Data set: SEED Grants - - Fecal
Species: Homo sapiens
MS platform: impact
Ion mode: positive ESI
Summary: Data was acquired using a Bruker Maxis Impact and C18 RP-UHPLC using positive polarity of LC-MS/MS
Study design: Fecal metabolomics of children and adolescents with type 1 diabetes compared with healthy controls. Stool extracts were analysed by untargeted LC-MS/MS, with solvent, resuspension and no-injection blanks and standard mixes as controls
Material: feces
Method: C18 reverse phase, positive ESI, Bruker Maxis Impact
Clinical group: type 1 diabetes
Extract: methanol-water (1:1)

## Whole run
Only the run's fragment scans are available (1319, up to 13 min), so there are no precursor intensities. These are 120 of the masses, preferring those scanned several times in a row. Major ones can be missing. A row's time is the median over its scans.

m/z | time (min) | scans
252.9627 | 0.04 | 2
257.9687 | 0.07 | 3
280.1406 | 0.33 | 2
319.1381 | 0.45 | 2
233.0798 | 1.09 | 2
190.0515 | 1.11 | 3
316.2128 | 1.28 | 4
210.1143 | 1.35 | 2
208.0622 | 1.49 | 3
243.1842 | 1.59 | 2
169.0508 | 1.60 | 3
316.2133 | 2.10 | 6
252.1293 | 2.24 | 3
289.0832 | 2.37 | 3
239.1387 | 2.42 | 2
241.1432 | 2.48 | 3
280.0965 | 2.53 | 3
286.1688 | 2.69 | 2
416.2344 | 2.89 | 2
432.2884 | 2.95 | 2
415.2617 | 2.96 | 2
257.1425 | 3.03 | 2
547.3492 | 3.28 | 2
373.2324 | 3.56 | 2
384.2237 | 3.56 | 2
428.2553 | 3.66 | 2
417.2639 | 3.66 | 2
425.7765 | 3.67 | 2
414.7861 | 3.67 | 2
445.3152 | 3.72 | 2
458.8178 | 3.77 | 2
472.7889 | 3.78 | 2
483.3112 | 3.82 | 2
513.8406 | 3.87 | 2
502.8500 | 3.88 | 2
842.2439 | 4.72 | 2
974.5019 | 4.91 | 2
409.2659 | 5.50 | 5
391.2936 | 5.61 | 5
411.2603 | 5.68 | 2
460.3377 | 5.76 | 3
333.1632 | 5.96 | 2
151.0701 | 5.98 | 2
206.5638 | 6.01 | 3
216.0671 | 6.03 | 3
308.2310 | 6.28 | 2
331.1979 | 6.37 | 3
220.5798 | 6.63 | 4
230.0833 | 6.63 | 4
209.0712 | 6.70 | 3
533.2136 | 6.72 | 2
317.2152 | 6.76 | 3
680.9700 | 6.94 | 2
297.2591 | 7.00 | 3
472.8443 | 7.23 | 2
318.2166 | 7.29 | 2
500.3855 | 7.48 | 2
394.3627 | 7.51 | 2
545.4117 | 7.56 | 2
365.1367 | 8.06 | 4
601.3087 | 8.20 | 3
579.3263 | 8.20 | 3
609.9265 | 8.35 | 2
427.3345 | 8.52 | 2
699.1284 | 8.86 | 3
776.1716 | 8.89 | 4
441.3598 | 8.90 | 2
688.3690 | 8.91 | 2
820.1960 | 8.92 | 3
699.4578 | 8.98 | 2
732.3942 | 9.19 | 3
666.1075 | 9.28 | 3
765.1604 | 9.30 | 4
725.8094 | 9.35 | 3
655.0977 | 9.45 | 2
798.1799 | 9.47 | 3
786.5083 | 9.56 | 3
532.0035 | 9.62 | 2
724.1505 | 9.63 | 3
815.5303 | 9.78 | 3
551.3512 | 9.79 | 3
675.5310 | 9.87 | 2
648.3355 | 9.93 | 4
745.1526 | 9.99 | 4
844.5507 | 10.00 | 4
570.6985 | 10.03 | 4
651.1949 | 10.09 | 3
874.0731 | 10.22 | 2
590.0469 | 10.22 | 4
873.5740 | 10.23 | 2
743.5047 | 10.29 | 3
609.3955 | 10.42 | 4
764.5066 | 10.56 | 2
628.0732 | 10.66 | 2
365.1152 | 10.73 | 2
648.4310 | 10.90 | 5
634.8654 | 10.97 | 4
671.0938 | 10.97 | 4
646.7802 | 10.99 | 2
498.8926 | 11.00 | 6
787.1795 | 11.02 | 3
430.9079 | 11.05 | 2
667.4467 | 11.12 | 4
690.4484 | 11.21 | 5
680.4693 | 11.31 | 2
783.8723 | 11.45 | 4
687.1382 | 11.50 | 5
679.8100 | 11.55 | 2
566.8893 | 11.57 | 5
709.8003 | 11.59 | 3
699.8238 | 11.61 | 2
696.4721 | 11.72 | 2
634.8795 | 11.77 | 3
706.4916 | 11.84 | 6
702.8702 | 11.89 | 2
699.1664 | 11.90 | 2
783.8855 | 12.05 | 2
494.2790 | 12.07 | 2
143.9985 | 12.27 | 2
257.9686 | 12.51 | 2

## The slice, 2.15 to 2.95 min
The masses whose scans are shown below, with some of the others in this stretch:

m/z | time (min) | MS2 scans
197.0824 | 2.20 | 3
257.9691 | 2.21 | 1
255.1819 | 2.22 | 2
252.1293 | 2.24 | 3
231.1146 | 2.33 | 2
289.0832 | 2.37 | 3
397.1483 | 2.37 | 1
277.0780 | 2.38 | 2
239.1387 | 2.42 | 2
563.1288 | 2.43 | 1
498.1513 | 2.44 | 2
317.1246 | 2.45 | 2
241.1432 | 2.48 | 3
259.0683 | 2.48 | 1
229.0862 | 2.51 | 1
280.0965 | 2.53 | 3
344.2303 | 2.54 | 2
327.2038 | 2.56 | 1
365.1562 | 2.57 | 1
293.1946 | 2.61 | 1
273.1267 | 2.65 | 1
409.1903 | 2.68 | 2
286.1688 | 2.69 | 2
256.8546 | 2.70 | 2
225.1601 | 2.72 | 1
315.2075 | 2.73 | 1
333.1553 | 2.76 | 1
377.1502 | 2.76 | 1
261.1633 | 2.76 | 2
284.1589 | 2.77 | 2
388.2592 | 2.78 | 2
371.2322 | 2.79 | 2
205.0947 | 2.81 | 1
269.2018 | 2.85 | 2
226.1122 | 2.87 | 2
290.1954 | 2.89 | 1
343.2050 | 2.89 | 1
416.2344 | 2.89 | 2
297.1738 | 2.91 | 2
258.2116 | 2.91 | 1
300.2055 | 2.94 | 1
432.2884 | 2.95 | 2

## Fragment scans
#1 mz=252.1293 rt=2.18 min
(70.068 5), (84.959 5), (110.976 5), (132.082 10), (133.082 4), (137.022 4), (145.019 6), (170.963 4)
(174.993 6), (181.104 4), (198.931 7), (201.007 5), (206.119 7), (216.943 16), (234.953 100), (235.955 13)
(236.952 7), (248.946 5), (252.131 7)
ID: Reads as inorganic or metal-containing ion.

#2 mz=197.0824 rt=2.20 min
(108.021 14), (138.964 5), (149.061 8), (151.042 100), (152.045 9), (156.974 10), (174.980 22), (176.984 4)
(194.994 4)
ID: Ion formula probably C10H13O4+. Some main peaks are unassigned, so the spectrum may be mixed.

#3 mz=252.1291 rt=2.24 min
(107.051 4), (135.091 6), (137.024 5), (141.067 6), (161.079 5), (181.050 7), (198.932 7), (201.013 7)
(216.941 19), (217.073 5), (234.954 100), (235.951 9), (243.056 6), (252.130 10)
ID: Reads as inorganic or metal-containing ion. This scan alone may not settle the call.

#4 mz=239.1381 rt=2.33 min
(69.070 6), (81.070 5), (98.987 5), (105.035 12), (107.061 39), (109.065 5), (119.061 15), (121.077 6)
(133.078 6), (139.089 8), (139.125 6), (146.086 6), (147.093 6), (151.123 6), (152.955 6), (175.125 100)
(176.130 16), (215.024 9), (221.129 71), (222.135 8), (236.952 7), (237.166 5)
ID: Ion C12H19N2O3+, likely [M+H]+ of C12H18N2O3; structure open.
Peak assignments: 221.129 = C12H17N2O2+ (H2O lost); 175.125 = C11H15N2+ (CH2O2 + H2O lost); 151.123 = C9H15N2+ (C3H4O3 lost); 147.093 = C9H11N2+ (C3H8O3 lost); 133.078 = C8H9N2+; 121.077 = C7H9N2+; 119.061 = C7H7N2+; 107.061 = C6H7N2+; 105.035 = C7H5O+; 81.070 = C6H9+; 69.070 = C5H9+

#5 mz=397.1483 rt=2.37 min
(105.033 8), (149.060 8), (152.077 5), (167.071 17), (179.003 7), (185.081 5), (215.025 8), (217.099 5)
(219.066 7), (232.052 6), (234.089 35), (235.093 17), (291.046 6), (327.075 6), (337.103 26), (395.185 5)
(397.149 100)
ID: Ion C17H26NaO9+, likely [M+Na]+ of C17H26O9; structure open.
Peak assignments: 397.149 = precursor; 185.081 = C9H13O4+; 167.071 = C9H11O3+; 149.060 = C9H9O2+; 105.033 = C7H5O+
Possible structures for C17H26O9 [M+Na]+ (probability): 0.18 Dihydrosyringin, COc1cc(CCCO)cc(OC)c1OC1OC(CO)C(O)C(O)C1O; 0.82 not listed

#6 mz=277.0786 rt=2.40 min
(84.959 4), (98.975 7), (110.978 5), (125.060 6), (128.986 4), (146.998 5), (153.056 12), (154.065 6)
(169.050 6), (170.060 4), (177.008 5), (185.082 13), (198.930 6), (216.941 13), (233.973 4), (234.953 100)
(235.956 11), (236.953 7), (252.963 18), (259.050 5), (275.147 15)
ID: Ion formula probably C12H13N4O2S+. This scan alone may not settle the call. Some main peaks are unassigned, so the spectrum may be mixed.

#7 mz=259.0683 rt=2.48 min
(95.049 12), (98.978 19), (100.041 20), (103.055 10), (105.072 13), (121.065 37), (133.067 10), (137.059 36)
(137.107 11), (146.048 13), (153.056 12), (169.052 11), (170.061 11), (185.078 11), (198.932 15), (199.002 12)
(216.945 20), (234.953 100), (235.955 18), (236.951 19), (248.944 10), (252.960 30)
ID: Low-mass fragments fit 100.041 C4H6NO2+.

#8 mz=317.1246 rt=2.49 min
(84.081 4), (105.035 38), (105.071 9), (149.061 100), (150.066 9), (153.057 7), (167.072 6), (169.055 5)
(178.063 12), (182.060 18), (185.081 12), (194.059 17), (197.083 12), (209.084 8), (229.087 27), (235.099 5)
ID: Ion C14H21O8+, likely [M+H]+ of C14H20O8; structure open. This scan alone may not settle the call.
Peak assignments: 235.099 = C13H15O4+; 197.083 = C10H13O4+; 185.081 = C9H13O4+; 167.072 = C9H11O3+; 149.061 = C9H9O2+; 105.071 = C8H9+; 105.035 = C7H5O+

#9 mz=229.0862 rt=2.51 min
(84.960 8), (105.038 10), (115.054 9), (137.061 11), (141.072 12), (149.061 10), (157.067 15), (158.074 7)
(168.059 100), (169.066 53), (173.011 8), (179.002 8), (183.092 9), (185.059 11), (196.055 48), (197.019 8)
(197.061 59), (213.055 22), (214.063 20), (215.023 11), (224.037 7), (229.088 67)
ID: Composition C14H13O3+; not identified further.
Peak assignments: 229.088 = precursor; 213.055 = C13H9O3+ (CH4 lost); 197.061 = C13H9O2+ (CH4O lost); 185.059 = C12H9O2+ (C2H4O lost); 169.066 = C12H9O+ (C2H4O2 lost); 149.061 = C9H9O2+ (C5H4O lost); 137.061 = C8H9O2+ (C6H4O lost); 115.054 = C9H7+

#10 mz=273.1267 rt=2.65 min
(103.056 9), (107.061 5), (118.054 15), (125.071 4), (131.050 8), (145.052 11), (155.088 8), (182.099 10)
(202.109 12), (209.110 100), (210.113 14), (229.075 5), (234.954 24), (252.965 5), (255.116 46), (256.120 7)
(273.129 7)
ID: Ion C15H17N2O3+, likely [M+H]+ of C15H16N2O3; structure open. Likely class: Carboxylic acids and derivatives.
Peak assignments: 255.116 = C15H15N2O2+ (H2O lost); 209.110 = C14H13N2+ (CH2O2 + H2O lost); 182.099 = C13H12N+ (C2H5NO3 lost); 131.050 = C9H7O+; 125.071 = C6H9N2O+; 107.061 = C6H7N2+; 103.056 = C8H7+

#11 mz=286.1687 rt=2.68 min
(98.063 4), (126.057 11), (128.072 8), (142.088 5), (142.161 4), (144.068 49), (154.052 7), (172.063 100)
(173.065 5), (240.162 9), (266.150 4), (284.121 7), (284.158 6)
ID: Ion formula probably C14H24NO5+. This scan alone may not settle the call. Some main peaks are unassigned, so the spectrum may be mixed.

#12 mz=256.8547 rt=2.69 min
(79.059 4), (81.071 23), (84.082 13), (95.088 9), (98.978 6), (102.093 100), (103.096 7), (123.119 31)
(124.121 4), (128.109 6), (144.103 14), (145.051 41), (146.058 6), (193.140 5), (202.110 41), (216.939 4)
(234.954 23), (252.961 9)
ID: Unassigned.

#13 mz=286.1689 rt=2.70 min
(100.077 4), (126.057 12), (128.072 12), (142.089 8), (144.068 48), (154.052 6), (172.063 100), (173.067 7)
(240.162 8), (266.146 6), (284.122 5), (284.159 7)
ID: Ion formula probably C14H24NO5+. This scan alone may not settle the call. Some main peaks are unassigned, so the spectrum may be mixed.

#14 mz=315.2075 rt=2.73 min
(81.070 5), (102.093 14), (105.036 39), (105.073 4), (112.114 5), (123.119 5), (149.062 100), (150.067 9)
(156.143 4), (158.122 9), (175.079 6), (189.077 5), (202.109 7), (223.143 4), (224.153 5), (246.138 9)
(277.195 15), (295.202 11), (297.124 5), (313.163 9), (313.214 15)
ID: Ion formula probably C19H27N2O2+.
Peak assignments: 277.195 = C16H25N2O2+ (C3H2 lost); 223.143 = C12H19N2O2+ (C7H8 lost); 149.062 = C9H9O2+; 105.036 = C7H5O+; 102.093 = C5H12NO+; 81.070 = C6H9+

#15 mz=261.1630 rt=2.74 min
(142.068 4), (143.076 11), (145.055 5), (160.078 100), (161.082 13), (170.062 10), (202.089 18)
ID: Losses from the precursor: C3H9N to 202.089. Candidate ion formulas, none certain: C12H25N2O2S+, score 0.13.

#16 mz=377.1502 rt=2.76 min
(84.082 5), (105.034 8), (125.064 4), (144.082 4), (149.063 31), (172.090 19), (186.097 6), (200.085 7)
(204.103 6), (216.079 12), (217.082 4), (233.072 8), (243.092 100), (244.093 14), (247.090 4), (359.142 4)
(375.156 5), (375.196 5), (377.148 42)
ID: [M+H]+ of C17H20N4O6; best candidate, uncertain: Riboflavin, Cc1cc2nc3c(=O)[nH]c(=O)nc-3n(CC(O)C(O)C(O)CO)c2cc1C. Likely class: Pteridines and derivatives.
Peak assignments: 377.148 = precursor; 247.090 = C16H11N2O+; 233.072 = C15H9N2O+; 204.103 = C12H14NO2+; 144.082 = C10H10N+; 105.034 = C7H5O+; 84.082 = C5H10N+
Possible structures for C17H20N4O6 [M+H]+ (probability): 0.69 Riboflavin, Cc1cc2nc3c(=O)[nH]c(=O)nc-3n(CC(O)C(O)C(O)CO)c2cc1C; 0.06 Cc1cc2nc(-c3nnco3)c(=O)n(CC(O)C(O)C(O)CO)c2cc1C; 0.05 Cc1cc2nc3[nH]c(=O)n(CC(O)C(O)C(O)CO)c(=O)c3nc2cc1C; 0.20 not listed

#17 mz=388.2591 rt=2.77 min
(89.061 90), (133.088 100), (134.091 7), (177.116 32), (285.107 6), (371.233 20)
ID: Composition C16H38NO9+; not identified further. Likely class: Organooxygen compounds.
Peak assignments: 89.061 = C4H9O2+

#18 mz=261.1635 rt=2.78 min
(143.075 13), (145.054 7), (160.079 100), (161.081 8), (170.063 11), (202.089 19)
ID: Losses from the precursor: C3H9N to 202.089. Candidate ion formulas, none certain: C12H25N2O2S+, score 0.48.

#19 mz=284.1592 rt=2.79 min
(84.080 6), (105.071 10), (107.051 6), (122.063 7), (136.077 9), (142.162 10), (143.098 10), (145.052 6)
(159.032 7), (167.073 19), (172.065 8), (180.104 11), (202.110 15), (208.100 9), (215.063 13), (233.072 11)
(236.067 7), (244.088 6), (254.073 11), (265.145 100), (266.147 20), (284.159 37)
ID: Candidate ion formulas, none certain: C13H22N3O4+, score 0.63; C11H27NO5P+, score 0.28. Top candidate: [M+H]+ of C13H21N3O4. Under C13H22N3O4+: peaks explained: 208.100 C11H14NO3+, 180.104 C10H14NO2+, 136.077 C8H10NO+, 105.071 C8H9+, 84.080 C5H10N+.

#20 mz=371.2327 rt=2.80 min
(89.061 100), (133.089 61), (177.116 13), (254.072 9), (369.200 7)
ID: [M+H]+ of C16H34O9; best candidate, uncertain: Octaethylene glycol, OCCOCCOCCOCCOCCOCCOCCOCCO. This scan alone may not settle the call.
Peak assignments: 89.061 = C4H9O2+
Possible structures for C16H34O9 [M+H]+ (probability): 0.63 Octaethylene glycol, OCCOCCOCCOCCOCCOCCOCCOCCO; 0.37 not listed

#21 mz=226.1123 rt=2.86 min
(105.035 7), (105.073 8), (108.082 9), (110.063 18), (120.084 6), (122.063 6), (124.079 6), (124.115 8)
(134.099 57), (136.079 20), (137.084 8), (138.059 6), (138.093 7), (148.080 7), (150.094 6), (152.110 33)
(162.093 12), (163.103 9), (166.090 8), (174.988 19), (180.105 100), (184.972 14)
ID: Losses from the precursor: CH2O2 to 180.105, C2H2O3 to 152.110. Low-mass fragments fit 108.082 C7H10N+.

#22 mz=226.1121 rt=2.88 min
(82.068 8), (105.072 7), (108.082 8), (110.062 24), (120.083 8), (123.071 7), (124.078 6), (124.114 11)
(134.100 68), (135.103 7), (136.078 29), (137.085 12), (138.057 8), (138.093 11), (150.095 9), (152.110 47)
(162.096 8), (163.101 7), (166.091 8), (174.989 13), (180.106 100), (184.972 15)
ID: Losses from the precursor: CH2O2 to 180.106, C2H2O3 to 152.110. Low-mass fragments fit 124.114 C8H14N+, 108.082 C7H10N+.

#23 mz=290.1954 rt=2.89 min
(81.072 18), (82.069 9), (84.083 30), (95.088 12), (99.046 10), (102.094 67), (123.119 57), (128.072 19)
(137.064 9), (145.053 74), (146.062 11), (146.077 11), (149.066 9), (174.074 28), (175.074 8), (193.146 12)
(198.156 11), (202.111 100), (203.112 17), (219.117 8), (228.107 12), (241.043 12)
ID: Low-mass fragments fit 128.072 C6H10NO2+, 81.072 C6H9+.

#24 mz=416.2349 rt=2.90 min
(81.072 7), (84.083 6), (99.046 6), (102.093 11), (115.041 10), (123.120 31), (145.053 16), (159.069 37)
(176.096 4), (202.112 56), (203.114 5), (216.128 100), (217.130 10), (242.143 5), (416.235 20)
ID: Low-mass fragments fit 102.093 C5H12NO+, 81.072 C6H9+.

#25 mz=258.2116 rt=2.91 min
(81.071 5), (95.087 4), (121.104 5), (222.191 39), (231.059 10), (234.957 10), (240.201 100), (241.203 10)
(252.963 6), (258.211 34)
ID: Losses from the precursor: H2O to 240.201, 2 H2O to 222.191.

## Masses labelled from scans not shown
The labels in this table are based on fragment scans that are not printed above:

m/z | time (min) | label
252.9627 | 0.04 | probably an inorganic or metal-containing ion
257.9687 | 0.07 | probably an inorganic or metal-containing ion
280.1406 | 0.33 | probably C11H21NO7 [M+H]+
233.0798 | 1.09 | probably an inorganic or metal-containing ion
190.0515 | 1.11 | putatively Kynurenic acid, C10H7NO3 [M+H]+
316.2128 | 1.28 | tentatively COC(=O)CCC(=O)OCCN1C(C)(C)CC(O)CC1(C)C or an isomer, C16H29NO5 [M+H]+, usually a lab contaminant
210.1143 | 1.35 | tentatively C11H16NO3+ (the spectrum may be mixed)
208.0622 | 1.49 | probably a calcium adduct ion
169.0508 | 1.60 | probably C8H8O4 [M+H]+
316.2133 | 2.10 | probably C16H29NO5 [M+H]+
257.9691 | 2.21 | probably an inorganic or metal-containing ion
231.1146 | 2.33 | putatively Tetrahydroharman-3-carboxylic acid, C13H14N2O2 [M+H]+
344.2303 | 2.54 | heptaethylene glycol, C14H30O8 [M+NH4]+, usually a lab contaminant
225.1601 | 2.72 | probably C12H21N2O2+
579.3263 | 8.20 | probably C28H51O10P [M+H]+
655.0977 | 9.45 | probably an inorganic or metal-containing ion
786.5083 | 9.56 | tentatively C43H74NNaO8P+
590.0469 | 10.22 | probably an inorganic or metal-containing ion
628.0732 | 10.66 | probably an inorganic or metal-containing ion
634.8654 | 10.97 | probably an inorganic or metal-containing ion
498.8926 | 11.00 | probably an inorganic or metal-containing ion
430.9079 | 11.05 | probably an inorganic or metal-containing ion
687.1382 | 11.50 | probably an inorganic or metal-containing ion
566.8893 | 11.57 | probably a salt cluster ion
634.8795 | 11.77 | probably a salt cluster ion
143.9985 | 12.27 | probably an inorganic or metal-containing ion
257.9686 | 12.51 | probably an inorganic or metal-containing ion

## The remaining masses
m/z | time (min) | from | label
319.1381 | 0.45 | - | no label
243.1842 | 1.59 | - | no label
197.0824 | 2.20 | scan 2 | tentatively C10H13O4+ (the spectrum may be mixed)
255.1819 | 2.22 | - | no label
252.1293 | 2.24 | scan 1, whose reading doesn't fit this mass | no label
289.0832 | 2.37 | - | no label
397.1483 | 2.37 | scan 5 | probably C17H26O9 [M+Na]+
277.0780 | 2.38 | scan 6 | tentatively C12H13N4O2S+ (the spectrum may be mixed)
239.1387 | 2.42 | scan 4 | probably C12H18N2O3 [M+H]+
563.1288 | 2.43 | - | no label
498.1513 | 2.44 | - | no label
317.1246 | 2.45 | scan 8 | probably C14H20O8 [M+H]+
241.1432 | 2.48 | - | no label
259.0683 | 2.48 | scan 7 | no label
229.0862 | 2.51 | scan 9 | C14H13O3+
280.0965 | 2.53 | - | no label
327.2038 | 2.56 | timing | probably [M+H]+ of the molecule that gives 344.2303 (heptaethylene glycol), usually a lab contaminant
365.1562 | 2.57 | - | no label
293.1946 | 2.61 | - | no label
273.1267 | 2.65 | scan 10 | probably C15H16N2O3 [M+H]+
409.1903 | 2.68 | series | likely a PEG-type polymer or detergent, in a series with steps of C2H4O
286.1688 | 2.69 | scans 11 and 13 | tentatively C14H24NO5+ (the spectrum may be mixed)
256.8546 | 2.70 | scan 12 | no label
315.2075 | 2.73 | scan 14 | tentatively C19H27N2O2+
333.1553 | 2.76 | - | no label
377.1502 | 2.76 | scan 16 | tentatively Riboflavin, C17H20N4O6 [M+H]+
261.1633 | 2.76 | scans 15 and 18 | no label
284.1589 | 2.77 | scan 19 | no label
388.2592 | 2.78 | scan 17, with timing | probably [M+NH4]+ of the molecule that gives 371.2322 (tentatively Octaethylene glycol), usually a lab contaminant
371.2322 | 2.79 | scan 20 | tentatively Octaethylene glycol, C16H34O9 [M+H]+, usually a lab contaminant
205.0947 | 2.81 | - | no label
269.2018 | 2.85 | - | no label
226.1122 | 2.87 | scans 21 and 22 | no label
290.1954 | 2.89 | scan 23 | no label
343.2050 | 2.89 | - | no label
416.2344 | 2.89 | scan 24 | no label
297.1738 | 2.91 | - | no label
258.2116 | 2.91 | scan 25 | no label
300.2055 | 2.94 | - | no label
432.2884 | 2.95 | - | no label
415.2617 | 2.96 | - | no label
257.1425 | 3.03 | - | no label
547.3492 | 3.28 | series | likely a PEG-type polymer or detergent, in a series with steps of C2H4O
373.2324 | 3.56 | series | likely a PEG-type polymer or detergent, in a series with steps of C2H4O
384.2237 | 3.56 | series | likely a PEG-type polymer or detergent, in a series with steps of C2H4O
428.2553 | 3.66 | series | likely a PEG-type polymer or detergent, in a series with steps of C2H4O
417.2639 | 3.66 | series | likely a PEG-type polymer or detergent, in a series with steps of C2H4O
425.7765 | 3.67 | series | likely a PEG-type polymer or detergent, in a series with steps of C2H4O
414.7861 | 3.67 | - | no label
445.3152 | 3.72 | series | likely a PEG-type polymer or detergent, in a series with steps of C2H4O
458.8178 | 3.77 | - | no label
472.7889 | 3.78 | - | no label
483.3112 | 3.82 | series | likely a PEG-type polymer or detergent, in a series with steps of C2H4O
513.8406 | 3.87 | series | likely a PEG-type polymer or detergent, in a series with steps of C2H4O
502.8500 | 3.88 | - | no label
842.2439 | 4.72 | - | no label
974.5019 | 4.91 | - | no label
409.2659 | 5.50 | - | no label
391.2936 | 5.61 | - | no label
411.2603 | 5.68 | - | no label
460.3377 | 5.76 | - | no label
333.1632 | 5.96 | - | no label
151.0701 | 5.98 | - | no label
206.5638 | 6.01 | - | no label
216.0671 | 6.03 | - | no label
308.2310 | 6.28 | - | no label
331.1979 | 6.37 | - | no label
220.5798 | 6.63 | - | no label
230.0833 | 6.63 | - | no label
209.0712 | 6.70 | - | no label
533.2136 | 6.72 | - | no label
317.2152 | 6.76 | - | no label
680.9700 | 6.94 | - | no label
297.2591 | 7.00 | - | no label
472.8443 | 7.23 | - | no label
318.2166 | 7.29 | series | likely a PEG-type polymer or detergent, in a series with steps of C2H4O
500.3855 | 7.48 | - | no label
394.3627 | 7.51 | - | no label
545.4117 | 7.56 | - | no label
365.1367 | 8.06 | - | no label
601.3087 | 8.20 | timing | probably [M+Na]+ of the molecule that gives 579.3263 (C28H51O10P)
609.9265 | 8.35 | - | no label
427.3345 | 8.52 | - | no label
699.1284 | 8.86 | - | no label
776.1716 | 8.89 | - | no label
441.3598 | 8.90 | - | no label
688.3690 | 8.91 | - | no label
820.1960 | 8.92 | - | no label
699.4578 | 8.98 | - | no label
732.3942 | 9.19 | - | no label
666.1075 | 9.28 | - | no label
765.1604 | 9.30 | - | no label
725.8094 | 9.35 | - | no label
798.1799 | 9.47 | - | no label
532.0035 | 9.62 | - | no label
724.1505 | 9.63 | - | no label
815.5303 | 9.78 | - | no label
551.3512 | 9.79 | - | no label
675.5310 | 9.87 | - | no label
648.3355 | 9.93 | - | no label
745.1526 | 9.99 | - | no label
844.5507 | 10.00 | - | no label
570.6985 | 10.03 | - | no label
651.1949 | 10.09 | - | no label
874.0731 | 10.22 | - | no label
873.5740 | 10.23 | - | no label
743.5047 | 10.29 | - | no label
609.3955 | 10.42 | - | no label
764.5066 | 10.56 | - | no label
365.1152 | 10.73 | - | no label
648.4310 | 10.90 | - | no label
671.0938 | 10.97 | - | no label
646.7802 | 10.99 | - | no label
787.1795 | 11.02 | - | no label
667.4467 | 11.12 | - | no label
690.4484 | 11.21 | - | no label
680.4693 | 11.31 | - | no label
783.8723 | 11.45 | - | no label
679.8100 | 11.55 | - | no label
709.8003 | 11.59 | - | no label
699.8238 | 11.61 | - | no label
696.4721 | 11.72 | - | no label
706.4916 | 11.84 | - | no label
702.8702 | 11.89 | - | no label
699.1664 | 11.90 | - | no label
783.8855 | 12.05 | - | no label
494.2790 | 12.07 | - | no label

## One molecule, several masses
- At 2.54 min, 2 masses probably come from one molecule, heptaethylene glycol (C14H30O8), usually a lab contaminant: 344.2303 [M+NH4]+ and 327.2038 [M+H]+.
- At 2.79 min, 2 masses probably come from one molecule, tentatively Octaethylene glycol (C16H34O9), usually a lab contaminant: 371.2322 [M+H]+ and 388.2592 [M+NH4]+.
- At 8.20 min, 2 masses probably come from one molecule, C28H51O10P: 579.3263 [M+H]+ and 601.3087 [M+Na]+.